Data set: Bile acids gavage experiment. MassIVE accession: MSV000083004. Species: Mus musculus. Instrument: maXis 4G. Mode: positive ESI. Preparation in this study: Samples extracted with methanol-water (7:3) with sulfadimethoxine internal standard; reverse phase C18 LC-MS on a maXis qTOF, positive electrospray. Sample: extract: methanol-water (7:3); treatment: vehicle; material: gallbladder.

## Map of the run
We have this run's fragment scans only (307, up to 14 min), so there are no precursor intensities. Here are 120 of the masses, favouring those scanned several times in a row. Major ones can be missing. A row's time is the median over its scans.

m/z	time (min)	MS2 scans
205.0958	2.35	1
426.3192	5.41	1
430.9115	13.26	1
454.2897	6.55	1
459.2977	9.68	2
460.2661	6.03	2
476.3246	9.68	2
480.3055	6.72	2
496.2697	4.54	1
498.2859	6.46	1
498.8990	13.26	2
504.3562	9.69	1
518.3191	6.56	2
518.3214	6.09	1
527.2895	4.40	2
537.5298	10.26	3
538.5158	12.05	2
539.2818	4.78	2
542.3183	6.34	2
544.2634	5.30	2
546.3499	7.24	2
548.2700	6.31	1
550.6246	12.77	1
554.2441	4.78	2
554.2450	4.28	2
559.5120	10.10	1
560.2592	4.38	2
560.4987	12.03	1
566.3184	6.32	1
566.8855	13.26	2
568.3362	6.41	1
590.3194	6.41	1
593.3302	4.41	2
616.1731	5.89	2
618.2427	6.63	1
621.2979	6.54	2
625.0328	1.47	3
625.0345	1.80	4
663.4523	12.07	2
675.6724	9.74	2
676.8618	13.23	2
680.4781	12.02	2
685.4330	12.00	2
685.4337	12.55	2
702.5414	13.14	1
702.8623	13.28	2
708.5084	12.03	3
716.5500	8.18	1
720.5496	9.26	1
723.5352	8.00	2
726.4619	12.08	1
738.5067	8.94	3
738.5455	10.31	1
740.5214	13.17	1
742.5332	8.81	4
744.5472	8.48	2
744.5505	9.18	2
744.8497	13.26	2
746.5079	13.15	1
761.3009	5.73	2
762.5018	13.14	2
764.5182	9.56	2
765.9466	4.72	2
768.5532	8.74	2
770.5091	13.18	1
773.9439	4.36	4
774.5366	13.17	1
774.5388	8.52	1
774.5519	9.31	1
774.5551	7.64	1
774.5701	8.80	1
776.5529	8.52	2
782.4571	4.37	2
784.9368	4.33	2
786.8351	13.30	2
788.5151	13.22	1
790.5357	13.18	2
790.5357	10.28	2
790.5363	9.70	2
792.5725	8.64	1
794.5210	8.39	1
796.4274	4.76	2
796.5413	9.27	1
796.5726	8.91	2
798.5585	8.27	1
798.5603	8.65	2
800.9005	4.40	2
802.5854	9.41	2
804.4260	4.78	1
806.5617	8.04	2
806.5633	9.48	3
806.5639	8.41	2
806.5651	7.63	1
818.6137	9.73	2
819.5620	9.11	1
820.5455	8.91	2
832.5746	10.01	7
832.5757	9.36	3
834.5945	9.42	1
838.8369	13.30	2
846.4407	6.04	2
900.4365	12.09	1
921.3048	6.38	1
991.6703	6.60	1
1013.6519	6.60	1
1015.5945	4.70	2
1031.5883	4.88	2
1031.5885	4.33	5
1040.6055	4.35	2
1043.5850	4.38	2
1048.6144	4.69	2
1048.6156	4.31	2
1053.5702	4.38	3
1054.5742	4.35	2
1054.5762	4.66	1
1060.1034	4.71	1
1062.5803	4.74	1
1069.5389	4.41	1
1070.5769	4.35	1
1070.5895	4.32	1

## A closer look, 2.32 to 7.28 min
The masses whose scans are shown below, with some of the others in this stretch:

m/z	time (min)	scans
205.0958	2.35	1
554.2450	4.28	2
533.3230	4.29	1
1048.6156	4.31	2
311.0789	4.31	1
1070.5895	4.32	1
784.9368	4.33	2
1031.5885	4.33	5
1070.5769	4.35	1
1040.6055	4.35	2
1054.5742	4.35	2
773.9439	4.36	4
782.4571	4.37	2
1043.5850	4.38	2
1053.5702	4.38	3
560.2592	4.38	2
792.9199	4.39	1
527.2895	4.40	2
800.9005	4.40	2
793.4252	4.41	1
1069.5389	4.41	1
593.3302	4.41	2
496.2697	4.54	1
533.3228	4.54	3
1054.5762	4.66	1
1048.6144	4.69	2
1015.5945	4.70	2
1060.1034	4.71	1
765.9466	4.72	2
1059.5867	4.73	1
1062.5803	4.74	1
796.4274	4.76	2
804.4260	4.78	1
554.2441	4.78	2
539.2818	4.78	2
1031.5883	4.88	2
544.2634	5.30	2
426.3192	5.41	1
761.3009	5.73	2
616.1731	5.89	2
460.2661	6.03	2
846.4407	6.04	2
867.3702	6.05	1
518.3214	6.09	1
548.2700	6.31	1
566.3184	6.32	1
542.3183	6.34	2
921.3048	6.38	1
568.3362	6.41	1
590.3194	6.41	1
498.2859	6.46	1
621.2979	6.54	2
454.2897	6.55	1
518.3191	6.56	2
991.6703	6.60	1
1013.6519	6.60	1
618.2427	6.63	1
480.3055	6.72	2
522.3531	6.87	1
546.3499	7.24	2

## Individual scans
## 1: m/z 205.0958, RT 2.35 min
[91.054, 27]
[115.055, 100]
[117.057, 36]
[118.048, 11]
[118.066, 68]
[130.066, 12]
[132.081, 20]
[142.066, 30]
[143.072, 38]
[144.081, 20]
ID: C11H13N2O2+; most likely C11H12N2O2 as [M+H]+. No structure assigned. Confidence 0.80. Class: Indoles and derivatives. This scan alone may not settle the call.
Annotated peaks:
m/z 144.081 C10H10N+
m/z 143.072 C10H9N+•
m/z 142.066 C10H8N+
m/z 132.081 C9H10N+
m/z 117.057 C8H7N+•
m/z 115.055 C9H7+
m/z 91.054 C7H7+
Possible structures for C11H12N2O2 [M+H]+ (probability):
Tryptophan, NC(Cc1c[nH]c2ccccc12)C(=O)O 0.13
other 0.87

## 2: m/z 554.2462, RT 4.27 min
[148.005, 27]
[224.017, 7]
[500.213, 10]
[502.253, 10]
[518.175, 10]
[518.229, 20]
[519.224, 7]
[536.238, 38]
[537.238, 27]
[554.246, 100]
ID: Losses from the precursor: H2O to 536.238, 2 H2O to 518.229.

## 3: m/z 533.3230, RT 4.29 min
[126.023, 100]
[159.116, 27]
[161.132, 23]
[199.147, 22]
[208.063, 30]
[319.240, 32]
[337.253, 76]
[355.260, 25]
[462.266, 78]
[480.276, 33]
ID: Tentatively taurohyocholic acid, CC(CCC(=O)NCCS(=O)(=O)O)C1CCC2C3C(O)C(O)C4CC(O)CCC4(C)C3CCC12C (C26H45NO7S, [M+NH4]+). Confidence 0.67. Class: Steroids and steroid derivatives.
Annotated peaks:
m/z 480.276 C26H42NO5S+
m/z 462.266 C26H40NO4S+
m/z 355.260 C19H35N2O4+
m/z 208.063 C7H14NO4S+
m/z 199.147 C15H19+
m/z 161.132 C12H17+
m/z 159.116 C12H15+
m/z 126.023 C2H8NO3S+
Possible structures for C26H45NO7S [M+NH4]+ (probability):
taurohyocholic acid, CC(CCC(=O)NCCS(=O)(=O)O)C1CCC2C3C(O)C(O)C4CC(O)CCC4(C)C3CCC12C 0.67
CC(CCC(=O)NCCS(=O)(=O)O)C1CCC2C3(O)CCC4CC(O)CCC4(C)C3CC(O)C12C 0.05
other 0.28

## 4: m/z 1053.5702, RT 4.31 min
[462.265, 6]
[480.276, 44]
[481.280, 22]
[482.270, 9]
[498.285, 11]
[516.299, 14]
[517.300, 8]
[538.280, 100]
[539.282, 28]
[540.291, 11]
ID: Tentative composition C52H90N2NaO14S2+. Much of the strong signal is not assigned to this ion.

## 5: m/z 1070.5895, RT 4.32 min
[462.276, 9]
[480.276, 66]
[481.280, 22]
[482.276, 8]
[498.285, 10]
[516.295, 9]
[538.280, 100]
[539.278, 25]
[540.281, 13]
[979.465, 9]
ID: The ion is C52H93N3NaO14S2+. This ion alone may not settle the call. Much of the strong signal is not assigned to this ion.

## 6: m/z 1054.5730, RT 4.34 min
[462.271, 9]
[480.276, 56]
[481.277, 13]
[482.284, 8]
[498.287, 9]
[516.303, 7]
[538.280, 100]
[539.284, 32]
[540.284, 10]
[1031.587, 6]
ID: The ion is C52H90N2NaO14S2+. The selected precursor is its M+1 isotope peak.

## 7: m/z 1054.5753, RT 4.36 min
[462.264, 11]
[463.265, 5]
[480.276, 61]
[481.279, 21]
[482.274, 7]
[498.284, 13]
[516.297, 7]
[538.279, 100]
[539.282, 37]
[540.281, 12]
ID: The ion is C52H90N2NaO14S2+. The selected precursor is its M+1 isotope peak.

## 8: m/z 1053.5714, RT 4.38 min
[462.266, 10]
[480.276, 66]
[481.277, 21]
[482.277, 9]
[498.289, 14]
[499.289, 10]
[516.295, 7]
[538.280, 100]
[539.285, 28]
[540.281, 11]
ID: The ion is C52H90N2NaO14S2+. Much of the strong signal is not assigned to this ion.

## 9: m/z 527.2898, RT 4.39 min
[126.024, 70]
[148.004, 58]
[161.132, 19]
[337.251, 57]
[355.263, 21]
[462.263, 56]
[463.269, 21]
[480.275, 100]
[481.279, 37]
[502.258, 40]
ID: Small ions: 161.132 C12H17+.

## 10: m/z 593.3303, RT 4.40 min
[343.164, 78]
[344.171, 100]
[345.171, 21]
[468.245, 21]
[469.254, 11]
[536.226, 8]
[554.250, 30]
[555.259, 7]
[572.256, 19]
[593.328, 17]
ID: C33H45N4O6+; most likely C33H44N4O6 as [M+H]+. No structure assigned. Confidence 0.84. Class: Tetrapyrroles and derivatives.
Annotated peaks:
m/z 593.328 C33H45N4O6+ (precursor)
m/z 469.254 C26H35N3O5+•
m/z 344.171 C19H24N2O4+•
m/z 343.164 C19H23N2O4+
Possible structures for C33H44N4O6 [M+H]+ (probability):
CCC1=C(C)C(=O)NC1CC1=NC(=Cc2[nH]c(CC3NC(=O)C(CC)C3C)c(C)c2CCC(=O)O)C(CCC(=O)O)=C1C (in silico) 0.12
CCC=C(C)C(Cc1[nH]c(C=C2N=C(CC3NC(=O)C(C)=C3CC)C(C)=C2CCC(=O)O)c(CCC(=O)O)c1C)NC=O 0.04
other 0.84

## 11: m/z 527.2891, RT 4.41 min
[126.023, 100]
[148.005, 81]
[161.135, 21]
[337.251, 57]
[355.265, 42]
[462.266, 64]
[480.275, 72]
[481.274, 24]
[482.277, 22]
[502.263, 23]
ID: No annotation.

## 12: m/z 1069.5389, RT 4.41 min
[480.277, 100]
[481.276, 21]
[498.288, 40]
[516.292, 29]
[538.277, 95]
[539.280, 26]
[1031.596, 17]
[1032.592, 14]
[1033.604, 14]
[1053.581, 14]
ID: Tentative composition C52H90KN2O14S2+. This ion alone may not settle the call. Confidence 0.77.

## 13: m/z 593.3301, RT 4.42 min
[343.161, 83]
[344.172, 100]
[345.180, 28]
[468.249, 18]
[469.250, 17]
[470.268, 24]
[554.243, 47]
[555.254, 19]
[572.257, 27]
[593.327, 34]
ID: C33H45N4O6+; most likely C33H44N4O6 as [M+H]+. No structure assigned. Confidence 0.83. Class: Tetrapyrroles and derivatives.
Annotated peaks:
m/z 470.268 C31H36NO3+
m/z 469.250 C30H33N2O3+
m/z 468.249 C26H34N3O5+
m/z 345.180 C19H25N2O4+
m/z 344.172 C19H24N2O4+•
m/z 343.161 C14H23N4O6+
Possible structures for C33H44N4O6 [M+H]+ (probability):
CCC1=C(C)C(=O)NC1CC1=NC(=Cc2[nH]c(CC3NC(=O)C(CC)C3C)c(C)c2CCC(=O)O)C(CCC(=O)O)=C1C (in silico) 0.12
CCC=C(C)C(Cc1[nH]c(C=C2N=C(CC3NC(=O)C(C)=C3CC)C(C)=C2CCC(=O)O)c(CCC(=O)O)c1C)NC=O 0.04
other 0.84

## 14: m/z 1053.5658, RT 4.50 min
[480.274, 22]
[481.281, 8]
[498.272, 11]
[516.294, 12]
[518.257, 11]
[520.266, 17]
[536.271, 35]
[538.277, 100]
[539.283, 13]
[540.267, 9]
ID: The ion is C52H90N2NaO14S2+. Much of the strong signal is not assigned to this ion.

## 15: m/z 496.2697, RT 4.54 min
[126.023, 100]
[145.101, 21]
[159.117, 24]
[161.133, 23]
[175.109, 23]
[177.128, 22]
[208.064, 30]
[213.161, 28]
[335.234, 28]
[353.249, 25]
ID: The ion is C26H42NO6S+.

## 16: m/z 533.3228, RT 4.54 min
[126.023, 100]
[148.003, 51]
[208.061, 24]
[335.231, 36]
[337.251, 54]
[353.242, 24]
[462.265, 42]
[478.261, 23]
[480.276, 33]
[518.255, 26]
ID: The ion is C26H49N2O7S+. Confidence 0.98. Class: Steroids and steroid derivatives.
Annotated peaks:
m/z 480.276 C26H42NO5S+
m/z 462.265 C26H40NO4S+
m/z 353.242 C19H33N2O4+
m/z 335.231 C19H31N2O3+
m/z 208.061 C10H10NO4+

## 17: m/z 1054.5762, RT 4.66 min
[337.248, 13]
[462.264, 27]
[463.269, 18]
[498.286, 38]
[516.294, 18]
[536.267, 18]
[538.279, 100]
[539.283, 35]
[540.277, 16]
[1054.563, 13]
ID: The ion is C52H90N2NaO14S2+. The selected precursor is its M+1 isotope peak.

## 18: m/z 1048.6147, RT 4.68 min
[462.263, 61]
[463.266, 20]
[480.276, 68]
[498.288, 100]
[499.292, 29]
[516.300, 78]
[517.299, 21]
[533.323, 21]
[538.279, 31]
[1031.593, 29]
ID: Tentative composition C52H94N3O14S2+. This ion alone may not settle the call. Confidence 0.84.
Annotated peaks:
m/z 1031.593 C52H91N2O14S2+

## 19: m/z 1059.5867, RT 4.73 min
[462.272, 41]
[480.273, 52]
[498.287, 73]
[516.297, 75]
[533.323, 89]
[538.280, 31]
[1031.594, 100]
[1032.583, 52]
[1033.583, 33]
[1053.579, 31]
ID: Losses from the precursor: HCN to 1032.583, CO to 1031.594.

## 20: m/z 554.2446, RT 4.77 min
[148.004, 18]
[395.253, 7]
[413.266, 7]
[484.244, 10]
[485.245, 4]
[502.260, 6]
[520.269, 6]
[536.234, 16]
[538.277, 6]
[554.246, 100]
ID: Tentative formulas, best first: C27H35F3N3O6+ 0.11.

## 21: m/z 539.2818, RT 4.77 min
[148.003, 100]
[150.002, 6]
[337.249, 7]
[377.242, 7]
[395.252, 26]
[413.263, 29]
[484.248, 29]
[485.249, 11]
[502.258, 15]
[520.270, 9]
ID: Tentatively Taurocholic acid, CC(CCC(=O)NCCS(=O)(=O)O)C1CCC2C3C(O)CC4CC(O)CCC4(C)C3CC(O)C12C or a related isomer (C26H45NO7S, [M+Na]+). The selected precursor is its M+1 isotope peak. Confidence 0.63.

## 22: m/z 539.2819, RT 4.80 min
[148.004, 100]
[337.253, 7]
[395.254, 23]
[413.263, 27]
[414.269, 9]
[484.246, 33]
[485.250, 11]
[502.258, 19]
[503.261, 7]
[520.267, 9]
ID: Tentatively Taurocholic acid, CC(CCC(=O)NCCS(=O)(=O)O)C1CCC2C3C(O)CC4CC(O)CCC4(C)C3CC(O)C12C or a related isomer (C26H45NO7S, [M+Na]+). The selected precursor is its M+1 isotope peak. Confidence 0.65.

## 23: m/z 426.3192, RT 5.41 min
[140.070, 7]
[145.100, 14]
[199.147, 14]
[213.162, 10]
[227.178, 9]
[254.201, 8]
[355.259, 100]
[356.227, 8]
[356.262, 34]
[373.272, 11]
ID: The ion is C24H44NO5+. Much of the strong signal is not assigned to this ion.

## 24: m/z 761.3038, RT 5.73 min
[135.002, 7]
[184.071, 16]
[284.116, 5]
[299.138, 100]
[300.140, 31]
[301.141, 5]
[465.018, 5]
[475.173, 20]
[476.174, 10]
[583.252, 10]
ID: Tentatively Bilirubin glucuronide, C=CC1=C(C)C(=Cc2[nH]c(Cc3[nH]c(C=C4NC(=O)C(C)=C4C=C)c(C)c3CCC(=O)O)c(CCC(=O)OC3OC(C(=O)O)C(O)C(O)C3O)c2C)NC1=O or a related isomer (C39H44N4O12, [M+H]+). Confidence 0.52. Class: Tetrapyrroles and derivatives.
Annotated peaks:
m/z 299.138 C17H19N2O3+
Possible structures for C39H44N4O12 [M+H]+ (probability):
Bilirubin glucuronide, C=CC1=C(C)C(=Cc2[nH]c(Cc3[nH]c(C=C4NC(=O)C(C)=C4C=C)c(C)c3CCC(=O)O)c(CCC(=O)OC3OC(C(=O)O)C(O)C(O)C3O)c2C)NC1=O 0.23
mono(glucosyluronic acid)bilirubin, C=CC1=C(C)C(=Cc2[nH]c(Cc3[nH]c(C=C4NC(=O)C(C)=C4C=C)c(C)c3CCC(=O)OC3OC(C(=O)O)C(O)C(O)C3O)c(CCC(=O)O)c2C)NC1=O 0.21
C=CC1=C(C)C(=Cc2[nH]c(Cc3[nH]c(C=C4NC(=O)C(C)=C4C=C)c(C)c3CCC(=O)O)c(CCC(=O)OC3C(O)C(O)OC(C(=O)O)C3O)c2C)NC1=O 0.03
C=CC1=C(C)C(=Cc2[nH]c(Cc3[nH]c(C=C4NC(=O)C(C)=C4C=C)c(C)c3CCC(=O)O)c(CCC(=O)OC3C(O)OC(C(=O)O)C(O)C3O)c2C)NC1=O 0.03
other 0.50

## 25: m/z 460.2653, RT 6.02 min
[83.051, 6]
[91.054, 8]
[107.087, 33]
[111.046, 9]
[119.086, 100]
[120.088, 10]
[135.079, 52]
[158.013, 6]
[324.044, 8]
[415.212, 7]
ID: Tentative composition C26H38NO6+. This scan alone may not settle the call. Confidence 0.70.
Annotated peaks:
m/z 415.212 C24H31O6+
m/z 119.086 C9H11+
m/z 91.054 C7H7+

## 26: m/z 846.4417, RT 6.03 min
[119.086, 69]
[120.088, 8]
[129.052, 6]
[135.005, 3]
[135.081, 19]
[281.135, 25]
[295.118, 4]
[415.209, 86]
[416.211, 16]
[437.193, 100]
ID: Tentative composition C48H64NO12+. This ion alone may not settle the call. Confidence 0.64.
Annotated peaks:
m/z 437.193 C26H29O6+
m/z 415.209 C24H31O6+
m/z 295.118 C15H19O6+
m/z 135.081 C9H11O+
m/z 119.086 C9H11+

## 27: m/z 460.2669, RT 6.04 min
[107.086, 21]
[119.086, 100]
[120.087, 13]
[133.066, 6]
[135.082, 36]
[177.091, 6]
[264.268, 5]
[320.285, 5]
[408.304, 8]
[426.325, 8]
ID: Tentative composition C26H38NO6+. This scan alone may not settle the call. Confidence 0.70.
Annotated peaks:
m/z 264.268 C18H34N+
m/z 177.091 C11H13O2+
m/z 119.086 C9H11+
m/z 107.086 C8H11+

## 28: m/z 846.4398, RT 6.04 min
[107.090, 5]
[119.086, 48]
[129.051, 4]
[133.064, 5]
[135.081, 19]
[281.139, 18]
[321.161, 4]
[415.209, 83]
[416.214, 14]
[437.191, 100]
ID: Tentative composition C48H64NO12+. This ion alone may not settle the call. Confidence 0.67.
Annotated peaks:
m/z 437.191 C33H25O+
m/z 415.209 C24H31O6+
m/z 281.139 C15H21O5+
m/z 135.081 C9H11O+
m/z 133.064 C9H9O+
m/z 119.086 C9H11+

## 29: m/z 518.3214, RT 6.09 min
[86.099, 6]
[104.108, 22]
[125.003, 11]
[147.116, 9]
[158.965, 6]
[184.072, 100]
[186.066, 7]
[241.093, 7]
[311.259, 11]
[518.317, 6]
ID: C26H49NO7P+; most likely C26H48NO7P as [M+H]+. No structure assigned. Confidence 0.86. Class: Glycerophospholipids.
Annotated peaks:
m/z 518.317 C26H49NO7P+ (precursor)
m/z 311.259 C19H35O3+
m/z 147.116 C11H15+

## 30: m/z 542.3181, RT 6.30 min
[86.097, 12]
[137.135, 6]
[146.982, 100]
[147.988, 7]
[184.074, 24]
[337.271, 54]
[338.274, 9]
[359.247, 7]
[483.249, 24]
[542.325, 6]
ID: C26H50NNaO7P+; most likely C26H50NO7P as [M+Na]+. No structure assigned. Confidence 0.94. Class: Glycerophospholipids.
Annotated peaks:
m/z 542.325 C26H50NNaO7P+ (precursor)
m/z 483.249 C23H41NaO7P+
m/z 146.982 C2H5NaO4P+
m/z 86.097 C5H12N+

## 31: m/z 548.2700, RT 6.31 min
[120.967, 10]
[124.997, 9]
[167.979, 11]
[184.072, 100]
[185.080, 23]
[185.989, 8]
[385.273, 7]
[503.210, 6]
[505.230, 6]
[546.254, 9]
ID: The ion is C27H44NNaO7P+. This ion alone may not settle the call.

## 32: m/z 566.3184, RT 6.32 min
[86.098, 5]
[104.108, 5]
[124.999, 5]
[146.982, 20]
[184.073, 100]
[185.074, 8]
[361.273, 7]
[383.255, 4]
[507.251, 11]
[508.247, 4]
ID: The ion is C28H50NNaO7P+. Confidence 1.00. Class: Glycerophospholipids.
Annotated peaks:
m/z 146.982 C2H5NaO4P+

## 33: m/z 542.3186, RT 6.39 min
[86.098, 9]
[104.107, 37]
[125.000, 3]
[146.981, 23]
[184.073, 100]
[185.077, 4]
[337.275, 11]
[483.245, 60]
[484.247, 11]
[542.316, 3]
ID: Tentative composition C26H50NNaO7P+. Confidence 0.87. Class: Glycerophospholipids.
Annotated peaks:
m/z 542.316 C26H50NNaO7P+ (precursor)
m/z 483.245 C23H41NaO7P+
m/z 337.275 C21H37O3+
m/z 146.981 C2H5NaO4P+
m/z 104.107 C5H14NO+

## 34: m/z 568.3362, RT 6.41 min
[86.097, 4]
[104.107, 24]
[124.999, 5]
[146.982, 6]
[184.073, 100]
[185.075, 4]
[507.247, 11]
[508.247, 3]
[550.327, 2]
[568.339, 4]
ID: Probably LPC 22:6, C30H50NO7P, as [M+H]+. Confidence 0.83.
Annotated peaks:
m/z 568.339 C30H51NO7P+ (precursor)
m/z 124.999 C2H6O4P+
m/z 104.107 C5H14NO+

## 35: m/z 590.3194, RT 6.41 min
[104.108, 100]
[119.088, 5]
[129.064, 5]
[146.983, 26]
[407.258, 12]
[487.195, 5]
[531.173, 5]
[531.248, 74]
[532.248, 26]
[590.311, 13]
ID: Appears at about the same time as scan 34, and the two masses fit one molecule, C30H50NO7P, as [M+H]+ there and [M+Na]+ here. So this ion is probably C30H50NNaO7P+.

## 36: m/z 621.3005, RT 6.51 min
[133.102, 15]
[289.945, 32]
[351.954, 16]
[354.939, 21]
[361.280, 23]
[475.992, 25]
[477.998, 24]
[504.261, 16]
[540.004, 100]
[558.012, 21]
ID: The ion is C29H50O12P+. This scan alone may not settle the call. Much of the strong signal is not assigned to this ion.

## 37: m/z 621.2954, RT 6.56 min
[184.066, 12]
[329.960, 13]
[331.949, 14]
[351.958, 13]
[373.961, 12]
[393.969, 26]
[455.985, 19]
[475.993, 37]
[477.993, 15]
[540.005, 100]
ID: Tentative composition C29H50O12P+. This scan alone may not settle the call. Much of the strong signal is not assigned to this ion.

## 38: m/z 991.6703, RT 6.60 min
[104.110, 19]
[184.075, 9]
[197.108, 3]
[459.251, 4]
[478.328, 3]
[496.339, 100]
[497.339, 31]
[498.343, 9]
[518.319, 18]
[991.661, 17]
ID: Tentative composition C48H101N2O14P2+. Confidence 0.82. Class: Glycerophospholipids.

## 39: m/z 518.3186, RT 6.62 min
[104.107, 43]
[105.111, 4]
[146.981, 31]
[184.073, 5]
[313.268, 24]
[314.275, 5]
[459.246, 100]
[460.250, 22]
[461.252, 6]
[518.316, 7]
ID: Level 3: C24H50NO7P | [M+Na]+ | LPC 16:0 or isomer. Compound class: lysophosphatidylcholine.
Annotated peaks:
m/z 518.316 C24H50NNaO7P+ (precursor)
m/z 459.246 C21H41NaO7P+
m/z 146.981 C2H5NaO4P+
m/z 104.107 C5H14NO+

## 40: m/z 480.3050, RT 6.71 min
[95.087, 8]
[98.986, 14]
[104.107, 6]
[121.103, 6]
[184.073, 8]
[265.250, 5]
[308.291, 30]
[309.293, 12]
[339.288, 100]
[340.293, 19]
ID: The ion is C23H47NO7P+. Confidence 0.96. Class: Glycerophospholipids. This scan alone may not settle the call.
Annotated peaks:
m/z 339.288 C21H39O3+
m/z 104.107 C5H14NO+

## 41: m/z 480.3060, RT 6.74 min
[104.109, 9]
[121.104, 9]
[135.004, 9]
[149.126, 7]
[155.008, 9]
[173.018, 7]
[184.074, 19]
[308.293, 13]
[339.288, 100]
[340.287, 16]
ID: The ion is C23H47NO7P+. Confidence 0.98. Class: Glycerophospholipids. This scan alone may not settle the call.
Annotated peaks:
m/z 339.288 C21H39O3+
m/z 308.293 C20H38NO+

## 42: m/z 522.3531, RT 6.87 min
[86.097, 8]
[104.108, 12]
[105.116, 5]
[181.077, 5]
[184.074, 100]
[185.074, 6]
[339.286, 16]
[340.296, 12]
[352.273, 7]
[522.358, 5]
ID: lysophosphatidylcholine; LPC 18:1; C26H52NO7P; [M+H]+. Double-bond position and branching are not determined.
Annotated peaks:
m/z 522.358 C26H53NO7P+ (precursor)
m/z 86.097 C5H12N+

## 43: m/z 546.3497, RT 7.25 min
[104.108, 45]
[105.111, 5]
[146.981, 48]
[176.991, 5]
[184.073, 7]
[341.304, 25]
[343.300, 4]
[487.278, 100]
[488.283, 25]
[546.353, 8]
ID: A weak lead: LPC 18:0, C26H54NO7P, [M+Na]+. Confidence 0.54.
Annotated peaks:
m/z 546.353 C26H54NNaO7P+ (precursor)
m/z 487.278 C23H45NaO7P+
m/z 343.300 C24H39O+
m/z 341.304 C21H41O3+
m/z 146.981 C2H5NaO4P+

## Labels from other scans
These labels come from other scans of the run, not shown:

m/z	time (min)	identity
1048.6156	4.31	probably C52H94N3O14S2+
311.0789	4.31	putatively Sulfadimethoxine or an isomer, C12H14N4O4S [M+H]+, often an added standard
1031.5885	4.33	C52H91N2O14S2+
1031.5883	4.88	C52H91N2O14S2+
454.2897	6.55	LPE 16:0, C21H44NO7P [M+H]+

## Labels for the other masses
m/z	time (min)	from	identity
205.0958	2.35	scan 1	probably C11H12N2O2 [M+H]+
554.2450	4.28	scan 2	unlabelled
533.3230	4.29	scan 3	tentatively taurohyocholic acid, C26H45NO7S [M+NH4]+
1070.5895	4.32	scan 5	probably C52H93N3NaO14S2+ (the spectrum may be mixed)
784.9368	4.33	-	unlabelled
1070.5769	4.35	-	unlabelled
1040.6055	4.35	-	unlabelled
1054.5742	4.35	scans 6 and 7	perhaps an isotope peak of C52H90N2NaO14S2+
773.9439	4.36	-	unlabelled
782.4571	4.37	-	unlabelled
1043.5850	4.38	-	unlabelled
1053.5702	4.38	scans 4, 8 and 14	tentatively C52H90N2NaO14S2+ (the spectrum may be mixed)
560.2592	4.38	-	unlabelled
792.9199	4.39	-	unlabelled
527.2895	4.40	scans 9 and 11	unlabelled
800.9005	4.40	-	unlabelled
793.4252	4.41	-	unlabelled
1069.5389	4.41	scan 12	tentatively C52H90KN2O14S2+
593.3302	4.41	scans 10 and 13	probably C33H44N4O6 [M+H]+
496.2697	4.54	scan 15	probably C26H42NO6S+
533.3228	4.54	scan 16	C26H49N2O7S+
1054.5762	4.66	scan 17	perhaps an isotope peak of C52H90N2NaO14S2+
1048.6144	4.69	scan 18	tentatively C52H94N3O14S2+
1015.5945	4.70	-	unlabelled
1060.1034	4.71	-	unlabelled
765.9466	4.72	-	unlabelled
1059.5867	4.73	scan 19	unlabelled
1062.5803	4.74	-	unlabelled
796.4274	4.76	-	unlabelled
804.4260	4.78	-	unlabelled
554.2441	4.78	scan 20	unlabelled
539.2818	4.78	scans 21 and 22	perhaps an isotope peak of C26H45NNaO7S+
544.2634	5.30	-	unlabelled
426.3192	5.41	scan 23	probably C24H44NO5+ (the spectrum may be mixed)
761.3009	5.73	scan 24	tentatively Bilirubin glucuronide or an isomer, C39H44N4O12 [M+H]+
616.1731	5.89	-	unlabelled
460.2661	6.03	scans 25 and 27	tentatively C26H38NO6+
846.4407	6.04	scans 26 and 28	tentatively C48H64NO12+
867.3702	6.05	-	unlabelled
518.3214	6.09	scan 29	probably C26H48NO7P [M+H]+
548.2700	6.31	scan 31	probably C27H44NNaO7P+
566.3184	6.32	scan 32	C28H50NNaO7P+
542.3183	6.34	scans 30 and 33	probably C26H50NO7P [M+Na]+
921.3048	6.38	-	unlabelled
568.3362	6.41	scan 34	likely LPC 22:6, C30H50NO7P [M+H]+
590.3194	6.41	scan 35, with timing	probably [M+Na]+ of the molecule that gives 568.3362 (likely LPC 22:6)
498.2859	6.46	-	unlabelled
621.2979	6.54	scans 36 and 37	probably C29H50O12P+ (the spectrum may be mixed)
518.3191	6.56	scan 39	tentatively LPC 16:0 or an isomer, C24H50NO7P [M+Na]+
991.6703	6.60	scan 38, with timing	probably [2M+H]+ of the molecule that gives 518.3191 (tentatively LPC 16:0 or an isomer)
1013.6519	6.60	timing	probably [2M+Na]+ of the molecule that gives 518.3191 (tentatively LPC 16:0 or an isomer)
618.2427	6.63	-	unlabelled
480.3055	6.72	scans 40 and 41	probably C23H47NO7P+
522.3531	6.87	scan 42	LPC 18:1, C26H52NO7P [M+H]+
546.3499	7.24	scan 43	tentatively LPC 18:0, C26H54NO7P [M+Na]+

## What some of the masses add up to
- At 6.41 min, 2 masses probably come from one molecule, likely LPC 22:6 (C30H50NO7P): 568.3362 [M+H]+ and 590.3194 [M+Na]+.
- At 6.56 min, 3 masses probably come from one molecule, tentatively LPC 16:0 or an isomer (C24H50NO7P): 518.3191 [M+Na]+, 991.6703 [2M+H]+ and 1013.6519 [2M+Na]+.